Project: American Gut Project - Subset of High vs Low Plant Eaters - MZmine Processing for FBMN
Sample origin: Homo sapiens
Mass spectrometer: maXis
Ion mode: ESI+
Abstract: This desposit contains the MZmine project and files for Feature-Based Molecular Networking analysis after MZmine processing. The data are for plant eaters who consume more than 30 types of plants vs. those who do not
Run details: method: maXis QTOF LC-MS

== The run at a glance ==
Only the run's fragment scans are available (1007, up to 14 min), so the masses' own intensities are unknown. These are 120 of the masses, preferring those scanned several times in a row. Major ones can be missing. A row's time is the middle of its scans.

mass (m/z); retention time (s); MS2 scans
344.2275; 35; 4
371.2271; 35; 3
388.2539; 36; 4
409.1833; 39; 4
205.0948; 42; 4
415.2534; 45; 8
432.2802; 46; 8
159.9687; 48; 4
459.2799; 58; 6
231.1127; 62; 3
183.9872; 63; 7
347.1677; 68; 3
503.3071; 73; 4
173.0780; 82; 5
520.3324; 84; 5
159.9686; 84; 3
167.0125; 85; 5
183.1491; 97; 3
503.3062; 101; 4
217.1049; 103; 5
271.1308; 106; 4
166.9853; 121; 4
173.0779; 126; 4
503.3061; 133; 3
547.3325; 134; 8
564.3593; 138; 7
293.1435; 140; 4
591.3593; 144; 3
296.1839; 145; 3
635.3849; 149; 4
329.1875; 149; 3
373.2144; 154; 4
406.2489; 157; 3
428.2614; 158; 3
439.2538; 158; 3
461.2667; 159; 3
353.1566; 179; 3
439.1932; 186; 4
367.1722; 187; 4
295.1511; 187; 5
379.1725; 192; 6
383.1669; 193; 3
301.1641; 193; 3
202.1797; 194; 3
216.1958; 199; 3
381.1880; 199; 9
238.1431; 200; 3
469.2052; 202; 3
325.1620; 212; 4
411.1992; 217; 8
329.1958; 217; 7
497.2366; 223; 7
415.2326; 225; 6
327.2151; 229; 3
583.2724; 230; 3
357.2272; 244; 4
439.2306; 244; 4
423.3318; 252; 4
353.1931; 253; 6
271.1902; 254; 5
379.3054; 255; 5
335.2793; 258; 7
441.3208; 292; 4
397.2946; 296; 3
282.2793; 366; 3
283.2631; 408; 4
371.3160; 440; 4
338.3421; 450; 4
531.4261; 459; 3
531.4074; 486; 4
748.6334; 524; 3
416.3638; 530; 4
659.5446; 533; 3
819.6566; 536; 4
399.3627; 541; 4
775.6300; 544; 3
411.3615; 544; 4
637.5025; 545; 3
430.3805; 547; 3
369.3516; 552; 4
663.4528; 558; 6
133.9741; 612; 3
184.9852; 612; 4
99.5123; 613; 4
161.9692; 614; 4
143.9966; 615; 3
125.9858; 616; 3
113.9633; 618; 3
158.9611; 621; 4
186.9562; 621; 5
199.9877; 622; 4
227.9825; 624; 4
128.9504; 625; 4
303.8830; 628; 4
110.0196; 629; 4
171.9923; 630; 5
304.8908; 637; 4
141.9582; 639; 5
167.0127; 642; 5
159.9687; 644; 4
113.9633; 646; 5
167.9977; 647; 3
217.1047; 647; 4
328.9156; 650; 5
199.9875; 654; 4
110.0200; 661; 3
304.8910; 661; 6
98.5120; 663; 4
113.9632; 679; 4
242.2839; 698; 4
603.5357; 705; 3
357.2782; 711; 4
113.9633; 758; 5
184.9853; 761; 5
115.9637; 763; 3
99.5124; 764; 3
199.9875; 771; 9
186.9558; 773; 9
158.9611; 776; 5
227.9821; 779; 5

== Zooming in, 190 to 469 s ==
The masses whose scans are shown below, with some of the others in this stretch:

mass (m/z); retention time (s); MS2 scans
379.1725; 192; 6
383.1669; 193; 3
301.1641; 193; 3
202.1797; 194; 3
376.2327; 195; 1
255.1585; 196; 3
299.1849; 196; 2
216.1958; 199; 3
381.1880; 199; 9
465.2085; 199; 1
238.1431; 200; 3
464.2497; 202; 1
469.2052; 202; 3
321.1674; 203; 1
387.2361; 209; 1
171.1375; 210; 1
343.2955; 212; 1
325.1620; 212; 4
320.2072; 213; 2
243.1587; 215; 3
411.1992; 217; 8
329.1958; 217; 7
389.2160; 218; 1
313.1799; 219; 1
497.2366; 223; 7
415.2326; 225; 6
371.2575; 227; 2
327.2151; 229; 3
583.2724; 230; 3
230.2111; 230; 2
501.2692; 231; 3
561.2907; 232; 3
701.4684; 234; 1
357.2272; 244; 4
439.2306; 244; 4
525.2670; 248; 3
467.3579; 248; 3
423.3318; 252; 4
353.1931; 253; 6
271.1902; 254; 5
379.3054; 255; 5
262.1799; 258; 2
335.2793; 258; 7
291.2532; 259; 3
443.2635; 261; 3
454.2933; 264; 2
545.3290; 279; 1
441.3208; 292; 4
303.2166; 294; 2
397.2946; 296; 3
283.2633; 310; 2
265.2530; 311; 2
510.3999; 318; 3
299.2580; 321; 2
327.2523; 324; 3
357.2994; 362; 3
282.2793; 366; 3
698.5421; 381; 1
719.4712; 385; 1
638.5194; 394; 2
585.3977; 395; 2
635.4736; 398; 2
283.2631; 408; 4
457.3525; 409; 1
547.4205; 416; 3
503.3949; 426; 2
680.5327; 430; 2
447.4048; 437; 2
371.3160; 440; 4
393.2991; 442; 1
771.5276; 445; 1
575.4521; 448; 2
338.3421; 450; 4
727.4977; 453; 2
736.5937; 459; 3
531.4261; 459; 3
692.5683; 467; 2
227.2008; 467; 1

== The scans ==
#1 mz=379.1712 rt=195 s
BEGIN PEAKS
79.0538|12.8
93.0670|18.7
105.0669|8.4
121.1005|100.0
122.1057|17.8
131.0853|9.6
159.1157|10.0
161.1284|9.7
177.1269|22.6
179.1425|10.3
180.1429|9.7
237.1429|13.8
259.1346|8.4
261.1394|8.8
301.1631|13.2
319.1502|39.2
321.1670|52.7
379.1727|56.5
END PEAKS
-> Ion C18H28NaO7+, likely [M+Na]+ of C18H28O7; structure open. Likely class: Carboxylic acids and derivatives.
Annotated peaks: 79.0538 = C6H7+; 121.1005 = C9H13+; 131.0853 = C10H11+; 159.1157 = C12H15+; 177.1269 = C12H17O+; 179.1425 = C12H19O+; 301.1631 = C15H25O6+ (C3H3NaO lost); 319.1502 = C16H24NaO5+ (C2H4O2 lost); 379.1727 = C18H28NaO7+ (precursor)

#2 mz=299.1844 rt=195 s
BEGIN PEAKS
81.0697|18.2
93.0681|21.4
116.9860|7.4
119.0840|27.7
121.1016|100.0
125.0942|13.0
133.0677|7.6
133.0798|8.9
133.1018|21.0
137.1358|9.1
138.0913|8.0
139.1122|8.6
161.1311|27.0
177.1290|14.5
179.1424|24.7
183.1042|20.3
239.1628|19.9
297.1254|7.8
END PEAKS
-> Composition C16H27O5+; not identified further.
Structure candidates for C16H26O5 [M+H]+, most likely first: COC1OC(OC(C)=O)C23OCCC2C(C)CCC3C1C, p=0.15; not listed, p=0.85
Annotated peaks: 81.0697 = C6H9+; 121.1016 = C9H13+ (C7H14O5 lost); 139.1122 = C9H15O+ (C7H12O4 lost); 161.1311 = C12H17+ (C4H10O5 lost); 179.1424 = C12H19O+ (C4H8O4 lost); 239.1628 = C14H23O3+ (C2H4O2 lost)

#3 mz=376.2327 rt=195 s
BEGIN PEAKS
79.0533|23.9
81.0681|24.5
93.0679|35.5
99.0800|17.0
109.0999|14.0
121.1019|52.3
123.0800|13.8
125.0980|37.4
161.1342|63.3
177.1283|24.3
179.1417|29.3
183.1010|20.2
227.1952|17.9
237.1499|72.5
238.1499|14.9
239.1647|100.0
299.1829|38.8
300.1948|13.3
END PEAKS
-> Ion formula probably C18H34NO7+.

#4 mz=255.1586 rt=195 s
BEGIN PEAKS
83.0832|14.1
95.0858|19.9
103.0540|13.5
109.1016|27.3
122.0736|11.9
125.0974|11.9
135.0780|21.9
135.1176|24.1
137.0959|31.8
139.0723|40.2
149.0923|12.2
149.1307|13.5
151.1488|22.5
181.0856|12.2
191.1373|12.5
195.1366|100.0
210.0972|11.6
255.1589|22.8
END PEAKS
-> Ion formula probably C14H23O4+. This scan alone may not settle the call.

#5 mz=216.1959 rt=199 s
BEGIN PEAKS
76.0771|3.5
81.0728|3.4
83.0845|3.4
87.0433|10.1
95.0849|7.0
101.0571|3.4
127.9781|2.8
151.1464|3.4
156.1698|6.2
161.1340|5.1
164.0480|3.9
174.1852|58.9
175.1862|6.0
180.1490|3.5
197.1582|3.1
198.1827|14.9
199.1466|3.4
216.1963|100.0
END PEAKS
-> Ion C12H26NO2+, likely [M+H]+ of C12H25NO2; structure open. This scan alone may not settle the call.
Structure candidates for C12H25NO2 [M+H]+, most likely first: CC(=O)NCCCCCCCCCCO (in silico), p=0.13; CCCCCCCCN(CCO)C(C)=O (in silico), p=0.04; not listed, p=0.83
Annotated peaks: 83.0845 = C6H11+ (C6H15NO2 lost); 87.0433 = C4H7O2+ (C8H19N lost); 95.0849 = C7H11+; 174.1852 = C10H24NO+ (C2H2O lost); 216.1963 = C12H26NO2+ (precursor)

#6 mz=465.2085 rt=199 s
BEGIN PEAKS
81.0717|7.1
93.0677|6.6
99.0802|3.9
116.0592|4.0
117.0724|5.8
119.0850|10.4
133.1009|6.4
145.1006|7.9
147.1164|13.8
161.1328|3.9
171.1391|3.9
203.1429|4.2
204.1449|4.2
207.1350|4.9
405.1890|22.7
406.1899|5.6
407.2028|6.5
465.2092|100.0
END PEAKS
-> Ion formula probably C22H34NaO9+.
Annotated peaks: 99.0802 = C6H11O+; 119.0850 = C9H11+; 133.1009 = C10H13+; 145.1006 = C11H13+; 147.1164 = C11H15+; 161.1328 = C12H17+; 203.1429 = C14H19O+; 207.1350 = C11H20NaO2+; 465.2092 = C22H34NaO9+ (precursor)

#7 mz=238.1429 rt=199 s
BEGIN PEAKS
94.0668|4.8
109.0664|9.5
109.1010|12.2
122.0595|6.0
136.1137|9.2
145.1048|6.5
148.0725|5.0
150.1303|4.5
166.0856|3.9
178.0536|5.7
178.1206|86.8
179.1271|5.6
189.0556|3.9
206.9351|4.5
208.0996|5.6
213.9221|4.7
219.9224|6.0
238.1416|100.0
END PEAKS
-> Composition C13H20NO3+; not identified further. This scan alone may not settle the call.

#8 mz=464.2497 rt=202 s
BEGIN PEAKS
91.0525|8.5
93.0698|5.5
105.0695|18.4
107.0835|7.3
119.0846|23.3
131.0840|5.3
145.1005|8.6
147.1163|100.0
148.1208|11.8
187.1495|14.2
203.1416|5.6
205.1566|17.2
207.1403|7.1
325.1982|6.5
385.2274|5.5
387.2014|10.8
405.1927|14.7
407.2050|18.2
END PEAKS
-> Ion C21H38NO10+, likely [M+NH4]+ of C21H34O10; structure open.
Annotated peaks: 93.0698 = C7H9+; 105.0695 = C8H9+; 119.0846 = C9H11+; 145.1005 = C11H13+; 147.1163 = C11H15+; 203.1416 = C14H19O+; 325.1982 = C18H29O5+ (C3H9NO5 lost); 387.2014 = C19H31O8+ (C2H7NO2 lost)

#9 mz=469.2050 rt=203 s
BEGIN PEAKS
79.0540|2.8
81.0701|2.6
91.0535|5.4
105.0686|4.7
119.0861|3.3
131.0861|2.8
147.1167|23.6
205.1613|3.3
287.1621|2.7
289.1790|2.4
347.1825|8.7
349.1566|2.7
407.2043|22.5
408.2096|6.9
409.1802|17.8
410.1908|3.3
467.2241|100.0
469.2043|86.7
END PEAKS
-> Comes out with scan 8, and the two masses fit one molecule, C21H34O10, as [M+NH4]+ there and [M+Na]+ here. So this ion is probably C21H34NaO10+.

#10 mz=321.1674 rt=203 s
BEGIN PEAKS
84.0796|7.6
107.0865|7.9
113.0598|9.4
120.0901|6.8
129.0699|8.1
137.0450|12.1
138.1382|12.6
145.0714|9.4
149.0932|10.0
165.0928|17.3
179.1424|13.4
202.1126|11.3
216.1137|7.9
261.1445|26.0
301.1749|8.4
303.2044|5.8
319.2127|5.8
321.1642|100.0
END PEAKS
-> Losses from the precursor: C2H4O2 to 261.1445. Fragments with one fitting formula: 129.0699 C10H9+, 113.0598 C6H9O2+, 84.0796 C5H10N+. No confident formula. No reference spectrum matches.

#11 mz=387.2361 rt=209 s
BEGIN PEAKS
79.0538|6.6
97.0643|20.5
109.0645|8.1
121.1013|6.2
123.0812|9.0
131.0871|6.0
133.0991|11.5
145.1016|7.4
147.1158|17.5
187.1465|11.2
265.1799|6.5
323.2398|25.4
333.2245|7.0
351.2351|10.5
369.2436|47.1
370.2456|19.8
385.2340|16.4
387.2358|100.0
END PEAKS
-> Fragments with one fitting formula: 147.1158 C11H15+, 145.1016 C11H13+, 121.1013 C9H13+, 79.0538 C6H7+. No confident formula. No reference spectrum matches.

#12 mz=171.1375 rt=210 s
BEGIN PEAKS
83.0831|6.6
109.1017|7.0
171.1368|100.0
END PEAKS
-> Composition C10H19O2+; not identified further. Possibly formed in the source.
Annotated peaks: 109.1017 = C8H13+ (C2H6O2 lost); 171.1368 = C10H19O2+ (precursor)

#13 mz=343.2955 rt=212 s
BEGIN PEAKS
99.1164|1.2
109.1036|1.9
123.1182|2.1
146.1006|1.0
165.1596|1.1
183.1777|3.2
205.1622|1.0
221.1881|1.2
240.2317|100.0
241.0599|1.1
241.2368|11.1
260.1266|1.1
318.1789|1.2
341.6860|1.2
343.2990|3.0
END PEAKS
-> Composition C19H39N2O3+; not identified further. Likely class: Carboxylic acids and derivatives.
Annotated peaks: 240.2317 = C15H30NO+ (C4H9NO2 lost)

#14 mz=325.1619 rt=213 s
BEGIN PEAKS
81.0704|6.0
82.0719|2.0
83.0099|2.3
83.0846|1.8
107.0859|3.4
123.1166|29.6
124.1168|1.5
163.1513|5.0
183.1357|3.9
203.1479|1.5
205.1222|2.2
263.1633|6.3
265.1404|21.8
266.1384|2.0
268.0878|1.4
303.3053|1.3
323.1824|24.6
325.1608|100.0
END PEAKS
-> Ion C15H26NaO6+, likely [M+Na]+ of C15H26O6; structure open.
Structure candidates for C15H26O6 [M+Na]+, most likely first: 2,2-bis(acetyloxymethyl)heptyl acetate, CCCCCC(COC(C)=O)(COC(C)=O)COC(C)=O, p=0.08; (3,6-diacetyloxy-2,4-dimethylheptyl) acetate, CC(=O)OCC(C)C(OC(C)=O)C(C)CC(C)OC(C)=O, p=0.08; not listed, p=0.84
Annotated peaks: 81.0704 = C6H9+; 83.0099 = C2H4NaO2+; 83.0846 = C6H11+; 107.0859 = C8H11+; 123.1166 = C9H15+; 183.1357 = C9H20NaO2+ (C6H6O4 lost); 205.1222 = C13H17O2+; 265.1404 = C13H22NaO4+ (C2H4O2 lost); 325.1608 = C15H26NaO6+ (precursor)

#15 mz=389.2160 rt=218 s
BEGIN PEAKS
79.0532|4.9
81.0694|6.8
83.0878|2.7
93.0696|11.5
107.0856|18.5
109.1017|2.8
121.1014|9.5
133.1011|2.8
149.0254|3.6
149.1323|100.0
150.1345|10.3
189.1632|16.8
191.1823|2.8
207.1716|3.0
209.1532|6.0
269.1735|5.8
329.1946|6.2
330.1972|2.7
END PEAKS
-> Ion C19H33O8+, likely [M+H]+ of C19H32O8; structure open. Likely class: Carboxylic acids and derivatives.
Annotated peaks: 79.0532 = C6H7+; 81.0694 = C6H9+; 93.0696 = C7H9+; 107.0856 = C8H11+; 121.1014 = C9H13+; 149.1323 = C11H17+; 189.1632 = C14H21+; 209.1532 = C13H21O2+ (C6H12O6 lost); 269.1735 = C15H25O4+ (C4H8O4 lost); 329.1946 = C17H29O6+ (C2H4O2 lost)

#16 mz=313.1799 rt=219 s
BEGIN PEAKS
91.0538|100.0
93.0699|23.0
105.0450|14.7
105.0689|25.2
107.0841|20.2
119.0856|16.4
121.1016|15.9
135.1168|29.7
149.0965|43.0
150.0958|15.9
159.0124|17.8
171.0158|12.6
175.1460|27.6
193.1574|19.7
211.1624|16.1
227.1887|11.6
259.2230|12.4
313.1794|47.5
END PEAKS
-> Composition C20H25O3+; not identified further.
Annotated peaks: 91.0538 = C7H7+; 93.0699 = C7H9+; 105.0689 = C8H9+; 119.0856 = C9H11+ (C11H14O3 lost); 121.1016 = C9H13+ (C11H12O3 lost); 135.1168 = C10H15+ (C10H10O3 lost); 149.0965 = C10H13O+ (C10H12O2 lost); 193.1574 = C13H21O+ (C7H4O2 lost); 313.1794 = C20H25O3+ (precursor)

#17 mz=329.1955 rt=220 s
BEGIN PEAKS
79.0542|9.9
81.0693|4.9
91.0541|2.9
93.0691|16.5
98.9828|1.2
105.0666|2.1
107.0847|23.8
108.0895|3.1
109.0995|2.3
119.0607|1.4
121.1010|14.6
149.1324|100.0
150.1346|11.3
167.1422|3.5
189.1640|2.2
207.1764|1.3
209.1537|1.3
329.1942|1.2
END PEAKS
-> Ion C17H29O6+, likely [M+H]+ of C17H28O6; structure open. Likely class: Carboxylic acids and derivatives.
Annotated peaks: 79.0542 = C6H7+; 81.0693 = C6H9+; 93.0691 = C7H9+; 107.0847 = C8H11+; 121.1010 = C9H13+; 149.1324 = C11H17+ (C6H12O6 lost); 329.1942 = C17H29O6+ (precursor)

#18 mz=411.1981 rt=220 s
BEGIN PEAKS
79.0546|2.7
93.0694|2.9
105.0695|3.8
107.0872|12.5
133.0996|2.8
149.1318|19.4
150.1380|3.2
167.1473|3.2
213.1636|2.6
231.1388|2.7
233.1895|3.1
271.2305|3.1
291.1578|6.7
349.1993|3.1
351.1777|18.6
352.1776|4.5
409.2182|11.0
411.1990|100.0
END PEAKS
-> Appears at about the same time as scan 15, and the two masses fit one molecule, C19H32O8, as [M+H]+ there and [M+Na]+ here. That would make the ion C19H32NaO8+.
Annotated peaks: 79.0546 = C6H7+; 93.0694 = C7H9+; 105.0695 = C8H9+; 149.1318 = C11H17+; 213.1636 = C16H21+; 233.1895 = C16H25O+ (C3H7NaO7 lost); 291.1578 = C17H23O4+; 349.1993 = C18H30NaO5+ (CH2O3 lost); 351.1777 = C17H28NaO6+ (C2H4O2 lost); 411.1990 = C19H32NaO8+ (precursor)

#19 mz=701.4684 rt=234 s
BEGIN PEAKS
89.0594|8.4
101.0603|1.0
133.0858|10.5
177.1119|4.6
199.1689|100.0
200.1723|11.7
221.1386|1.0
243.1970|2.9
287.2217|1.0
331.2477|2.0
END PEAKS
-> Composition C34H69O14+; not identified further. Likely class: Fatty Acyls.
Annotated peaks: 89.0594 = C4H9O2+; 133.0858 = C6H13O3+; 177.1119 = C8H17O4+; 199.1689 = C12H23O2+

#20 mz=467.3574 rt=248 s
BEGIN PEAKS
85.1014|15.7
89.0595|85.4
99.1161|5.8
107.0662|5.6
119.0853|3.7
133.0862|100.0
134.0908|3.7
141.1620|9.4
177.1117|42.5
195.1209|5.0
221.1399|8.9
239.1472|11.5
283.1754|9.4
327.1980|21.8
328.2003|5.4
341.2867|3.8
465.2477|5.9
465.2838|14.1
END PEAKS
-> Ion C24H51O8+, likely [M+H]+ of C24H50O8; structure open. Likely class: Organooxygen compounds.
Structure candidates for C24H50O8 [M+H]+, most likely first: CCCCCCCCCCOCCOCCOCCOCCOCCOCCOCCO, p=0.47; not listed, p=0.53
Annotated peaks: 85.1014 = C6H13+; 89.0595 = C4H9O2+; 99.1161 = C7H15+; 133.0862 = C6H13O3+; 177.1117 = C8H17O4+; 195.1209 = C8H19O5+; 239.1472 = C10H23O6+; 283.1754 = C12H27O7+ (C12H24O lost)

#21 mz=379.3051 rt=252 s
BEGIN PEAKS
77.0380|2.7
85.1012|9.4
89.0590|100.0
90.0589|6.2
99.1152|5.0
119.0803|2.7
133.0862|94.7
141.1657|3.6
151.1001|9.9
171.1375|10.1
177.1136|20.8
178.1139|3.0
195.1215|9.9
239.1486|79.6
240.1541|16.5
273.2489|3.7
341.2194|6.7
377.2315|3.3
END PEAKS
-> Ion C20H43O6+, likely [M+H]+ of C20H42O6; structure open. Likely class: Organooxygen compounds.
Structure candidates for C20H42O6 [M+H]+, most likely first: 2-[2-[2-[2-(2-decoxyethoxy)ethoxy]ethoxy]ethoxy]ethanol, CCCCCCCCCCOCCOCCOCCOCCOCCO, p=0.43; CCCCCCCCC(C)OCCOCCOCCOCCOCCO, p=0.17; CCCCCCC(C)CCOCCOCCOCCOCCOCCO, p=0.04; not listed, p=0.36
Annotated peaks: 85.1012 = C6H13+; 89.0590 = C4H9O2+; 133.0862 = C6H13O3+; 171.1375 = C10H19O2+; 195.1215 = C8H19O5+ (C12H24O lost); 239.1486 = C10H23O6+ (C10H20 lost)

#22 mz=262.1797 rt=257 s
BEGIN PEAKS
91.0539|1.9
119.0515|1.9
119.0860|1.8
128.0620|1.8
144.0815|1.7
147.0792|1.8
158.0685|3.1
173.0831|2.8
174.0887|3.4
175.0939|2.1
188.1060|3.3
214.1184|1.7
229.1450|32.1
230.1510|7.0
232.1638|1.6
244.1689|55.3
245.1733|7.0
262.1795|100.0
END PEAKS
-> Ion C16H24NO2+, likely [M+H]+ of C16H23NO2; structure open.
Annotated peaks: 188.1060 = C12H14NO+ (C4H10O lost); 229.1450 = C15H19NO+•; 244.1689 = C16H22NO+ (H2O lost); 262.1795 = C16H24NO2+ (precursor)

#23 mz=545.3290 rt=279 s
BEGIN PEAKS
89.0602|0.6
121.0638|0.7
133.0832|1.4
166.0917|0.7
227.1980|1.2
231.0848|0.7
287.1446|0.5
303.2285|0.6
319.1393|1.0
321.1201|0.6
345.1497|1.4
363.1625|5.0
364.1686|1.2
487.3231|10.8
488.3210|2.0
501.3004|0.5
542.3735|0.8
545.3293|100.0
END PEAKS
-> [M+Na]+ of C26H50O10; a weak lead is CCCCCCCCCCCC(=O)OCCOCCOCCOCCOCCOCCOCC(=O)O or something close to it.
Annotated peaks: 89.0602 = C4H9O2+; 121.0638 = C8H9O+; 231.0848 = C10H15O6+; 287.1446 = C12H24NaO6+; 303.2285 = C18H32NaO2+; 319.1393 = C14H23O8+; 345.1497 = C14H26NaO8+; 501.3004 = C24H46NaO9+ (C2H4O lost); 545.3293 = C26H50NaO10+ (precursor)

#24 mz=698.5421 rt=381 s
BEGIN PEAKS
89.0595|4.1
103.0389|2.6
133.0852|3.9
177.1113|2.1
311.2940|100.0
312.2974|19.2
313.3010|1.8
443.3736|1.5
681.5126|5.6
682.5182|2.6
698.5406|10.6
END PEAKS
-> [M+NH4]+ of C36H72O11; probably CCCCCCCCCCCCCCCCCC(=O)OCCOCCOCCOCCOCCOCCOCCOCCOCCO or a near isomer. Likely class: Fatty Acyls.
Annotated peaks: 89.0595 = C4H9O2+; 311.2940 = C20H39O2+; 681.5126 = C36H73O11+ (NH3 lost); 698.5406 = C36H76NO11+ (precursor)

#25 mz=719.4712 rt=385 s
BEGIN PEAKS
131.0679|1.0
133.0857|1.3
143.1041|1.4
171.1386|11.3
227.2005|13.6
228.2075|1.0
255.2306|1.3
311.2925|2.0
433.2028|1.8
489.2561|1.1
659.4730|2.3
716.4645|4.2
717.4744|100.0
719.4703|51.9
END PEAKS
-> Elutes with scan 24, and together they fit one molecule, C36H72O11, as [M+NH4]+ there and [M+K]+ here. That would make the ion C36H72KO11+.

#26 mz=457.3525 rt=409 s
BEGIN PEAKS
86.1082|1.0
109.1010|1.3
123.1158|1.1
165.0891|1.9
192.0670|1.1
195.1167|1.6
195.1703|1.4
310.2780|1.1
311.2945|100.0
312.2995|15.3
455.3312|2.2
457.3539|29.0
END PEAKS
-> Ion formula probably C26H49O6+.
Structure candidates for C26H48O6 [M+H]+, most likely first: 6-(2-octadecanoyloxyethoxy)-6-oxohexanoic acid, CCCCCCCCCCCCCCCCCC(=O)OCCOC(=O)CCCCC(=O)O, p=0.40; not listed, p=0.60
Annotated peaks: 311.2945 = C20H39O2+ (C6H10O4 lost); 457.3539 = C26H49O6+ (precursor)

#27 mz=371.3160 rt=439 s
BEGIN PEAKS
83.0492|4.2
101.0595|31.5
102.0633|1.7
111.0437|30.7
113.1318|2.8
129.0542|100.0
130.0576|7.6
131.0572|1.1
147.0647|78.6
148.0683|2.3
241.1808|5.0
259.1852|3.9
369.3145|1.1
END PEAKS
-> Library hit: Di(2-ethylhexyl) adipate; C22H42O4; [M+H]+; O(CC(CC)CCCC)C(=O)CCCCC(=O)OCC(CC)CCCC. A positional isomer or stereoisomer could give the same spectrum. Compound class: Lipids and lipid-like molecules / Fatty Acyls.
Annotated peaks: 101.0595 = C5H9O2+; 111.0437 = C6H7O2+; 129.0542 = C6H9O3+; 147.0647 = C6H11O4+

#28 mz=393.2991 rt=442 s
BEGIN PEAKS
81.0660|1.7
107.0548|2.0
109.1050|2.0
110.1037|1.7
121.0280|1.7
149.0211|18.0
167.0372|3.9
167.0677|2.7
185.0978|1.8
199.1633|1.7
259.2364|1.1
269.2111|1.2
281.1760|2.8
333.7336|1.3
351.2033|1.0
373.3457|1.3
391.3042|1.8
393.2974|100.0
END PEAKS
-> Appears at about the same time as scan 27, and the two masses fit one molecule, C22H42O4, as [M+H]+ there and [M+Na]+ here. [M+Na]+ of C22H42O4, probably Di(2-ethylhexyl) adipate, CCCCC(CC)COC(=O)CCCCC(=O)OCC(CC)CCCC. Likely class: Fatty Acyls. Another ion of the same compound would help confirm this.
Annotated peaks: 167.0677 = C7H12NaO3+; 269.2111 = C16H29O3+ (C6H13NaO lost); 393.2974 = C22H42NaO4+ (precursor)

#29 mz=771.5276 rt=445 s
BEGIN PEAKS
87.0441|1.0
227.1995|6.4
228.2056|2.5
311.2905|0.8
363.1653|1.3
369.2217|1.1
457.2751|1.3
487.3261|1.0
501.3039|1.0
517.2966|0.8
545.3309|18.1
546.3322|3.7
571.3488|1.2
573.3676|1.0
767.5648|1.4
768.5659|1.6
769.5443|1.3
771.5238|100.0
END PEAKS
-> Ion formula probably C40H76NaO12+.
Annotated peaks: 87.0441 = C4H7O2+; 227.1995 = C14H27O2+; 363.1653 = C16H27O9+; 457.2751 = C22H42NaO8+; 487.3261 = C26H47O8+; 771.5238 = C40H76NaO12+ (precursor)

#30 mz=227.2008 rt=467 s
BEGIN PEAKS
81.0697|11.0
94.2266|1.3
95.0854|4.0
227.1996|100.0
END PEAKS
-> Ion formula probably C14H27O2+. Possibly formed in the source.
Annotated peaks: 81.0697 = C6H9+ (C8H18O2 lost); 95.0854 = C7H11+ (C7H16O2 lost); 227.1996 = C14H27O2+ (precursor)

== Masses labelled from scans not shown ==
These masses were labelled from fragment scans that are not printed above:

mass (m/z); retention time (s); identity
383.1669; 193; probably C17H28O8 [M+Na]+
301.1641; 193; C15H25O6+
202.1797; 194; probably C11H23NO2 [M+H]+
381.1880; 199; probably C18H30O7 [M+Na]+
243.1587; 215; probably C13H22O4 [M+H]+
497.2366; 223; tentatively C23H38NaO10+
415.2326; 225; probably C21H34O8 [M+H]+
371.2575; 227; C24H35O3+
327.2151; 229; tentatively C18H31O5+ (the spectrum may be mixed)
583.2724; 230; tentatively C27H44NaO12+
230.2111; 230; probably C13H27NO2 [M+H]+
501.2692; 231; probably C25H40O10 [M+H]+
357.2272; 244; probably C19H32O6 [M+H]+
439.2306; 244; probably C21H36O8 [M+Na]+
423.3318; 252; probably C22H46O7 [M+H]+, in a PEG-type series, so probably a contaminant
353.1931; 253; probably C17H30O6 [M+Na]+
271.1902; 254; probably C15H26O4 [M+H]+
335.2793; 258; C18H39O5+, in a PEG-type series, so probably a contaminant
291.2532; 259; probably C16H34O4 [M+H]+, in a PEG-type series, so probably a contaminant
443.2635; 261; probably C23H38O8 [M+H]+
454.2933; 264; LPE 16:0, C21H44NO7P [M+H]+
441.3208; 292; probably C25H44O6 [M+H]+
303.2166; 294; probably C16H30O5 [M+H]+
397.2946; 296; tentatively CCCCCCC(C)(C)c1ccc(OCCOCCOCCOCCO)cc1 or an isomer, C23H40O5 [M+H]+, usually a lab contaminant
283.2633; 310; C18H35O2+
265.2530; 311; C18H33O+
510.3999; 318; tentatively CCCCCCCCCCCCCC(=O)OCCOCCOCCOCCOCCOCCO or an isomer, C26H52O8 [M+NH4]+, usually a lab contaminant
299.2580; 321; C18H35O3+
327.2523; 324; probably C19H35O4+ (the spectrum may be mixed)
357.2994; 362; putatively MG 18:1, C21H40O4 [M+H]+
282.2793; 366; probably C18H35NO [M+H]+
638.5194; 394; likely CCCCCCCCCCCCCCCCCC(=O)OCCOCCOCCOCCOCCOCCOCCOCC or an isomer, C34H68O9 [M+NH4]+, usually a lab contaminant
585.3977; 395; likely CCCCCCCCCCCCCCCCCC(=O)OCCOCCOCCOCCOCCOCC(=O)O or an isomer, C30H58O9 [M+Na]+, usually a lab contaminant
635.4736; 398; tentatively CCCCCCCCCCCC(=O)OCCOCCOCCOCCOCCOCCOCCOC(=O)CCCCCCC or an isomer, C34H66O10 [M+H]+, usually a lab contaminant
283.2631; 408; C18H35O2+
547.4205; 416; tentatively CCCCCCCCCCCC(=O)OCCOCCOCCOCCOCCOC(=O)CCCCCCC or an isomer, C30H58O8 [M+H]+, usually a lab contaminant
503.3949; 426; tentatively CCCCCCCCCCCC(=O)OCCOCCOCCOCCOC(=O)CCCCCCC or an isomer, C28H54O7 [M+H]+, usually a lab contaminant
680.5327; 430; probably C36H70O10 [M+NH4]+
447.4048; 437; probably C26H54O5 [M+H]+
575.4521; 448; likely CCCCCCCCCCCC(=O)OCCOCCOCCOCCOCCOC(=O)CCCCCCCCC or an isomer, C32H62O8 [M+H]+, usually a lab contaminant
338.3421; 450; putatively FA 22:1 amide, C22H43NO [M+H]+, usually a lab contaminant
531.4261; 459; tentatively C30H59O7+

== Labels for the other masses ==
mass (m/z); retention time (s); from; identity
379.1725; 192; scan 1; probably C18H28O7 [M+Na]+
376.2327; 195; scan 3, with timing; probably [M+NH4]+ of the molecule that gives 381.1880 (C18H30O7)
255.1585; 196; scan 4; tentatively C14H23O4+
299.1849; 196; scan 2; C16H27O5+
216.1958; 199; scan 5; probably C12H25NO2 [M+H]+
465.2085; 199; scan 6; tentatively C22H34NaO9+
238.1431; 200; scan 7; probably C13H20NO3+
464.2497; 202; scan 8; probably C21H34O10 [M+NH4]+
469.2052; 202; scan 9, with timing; probably [M+Na]+ of the molecule that gives 464.2497 (C21H34O10)
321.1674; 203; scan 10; not assigned
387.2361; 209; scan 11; not assigned
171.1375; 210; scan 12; probably C10H19O2+
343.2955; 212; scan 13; C19H39N2O3+
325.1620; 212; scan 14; probably C15H26O6 [M+Na]+
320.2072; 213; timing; probably [M+NH4]+ of the molecule that gives 325.1620 (C15H26O6)
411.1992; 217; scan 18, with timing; probably [M+Na]+ of the molecule that gives 389.2160 (C19H32O8)
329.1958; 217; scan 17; probably C17H28O6 [M+H]+
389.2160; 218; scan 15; probably C19H32O8 [M+H]+
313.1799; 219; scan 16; C20H25O3+
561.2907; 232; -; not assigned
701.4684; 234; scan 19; C34H69O14+
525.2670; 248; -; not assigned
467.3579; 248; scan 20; probably C24H50O8 [M+H]+, in a PEG-type series, so probably a contaminant
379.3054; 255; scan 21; probably C20H42O6 [M+H]+, in a PEG-type series, so probably a contaminant
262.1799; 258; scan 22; probably C16H23NO2 [M+H]+
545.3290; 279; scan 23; tentatively CCCCCCCCCCCC(=O)OCCOCCOCCOCCOCCOCCOCC(=O)O or an isomer, C26H50O10 [M+Na]+, usually a lab contaminant
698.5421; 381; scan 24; likely CCCCCCCCCCCCCCCCCC(=O)OCCOCCOCCOCCOCCOCCOCCOCCOCCO or an isomer, C36H72O11 [M+NH4]+, usually a lab contaminant
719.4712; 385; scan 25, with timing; probably [M+K]+ of the molecule that gives 698.5421 (C36H72O11), usually a lab contaminant
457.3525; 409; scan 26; tentatively C26H49O6+
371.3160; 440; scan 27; putatively Di(2-ethylhexyl) adipate, C22H42O4 [M+H]+, usually a lab contaminant
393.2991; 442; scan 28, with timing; probably [M+Na]+ of the molecule that gives 371.3160 (putatively Di(2-ethylhexyl) adipate), usually a lab contaminant
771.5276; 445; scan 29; tentatively C40H76NaO12+
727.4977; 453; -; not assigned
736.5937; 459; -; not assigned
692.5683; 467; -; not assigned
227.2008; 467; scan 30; tentatively C14H27O2+

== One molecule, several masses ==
- At 199 s, 2 masses probably come from one molecule, C18H30O7: 381.1880 [M+Na]+ and 376.2327 [M+NH4]+.
- At 202 s, 2 masses probably come from one molecule, C21H34O10: 464.2497 [M+NH4]+ and 469.2052 [M+Na]+.
- At 212 s, 2 masses probably come from one molecule, C15H26O6: 325.1620 [M+Na]+ and 320.2072 [M+NH4]+.
- At 218 s, 2 masses probably come from one molecule, C19H32O8: 389.2160 [M+H]+ and 411.1992 [M+Na]+.
- At 381 s, 2 masses probably come from one molecule, likely CCCCCCCCCCCCCCCCCC(=O)OCCOCCOCCOCCOCCOCCOCCOCCOCCO or an isomer (C36H72O11), usually a lab contaminant: 698.5421 [M+NH4]+ and 719.4712 [M+K]+.
- At 440 s, 2 masses probably come from one molecule, putatively Di(2-ethylhexyl) adipate (C22H42O4), usually a lab contaminant: 371.3160 [M+H]+ and 393.2991 [M+Na]+.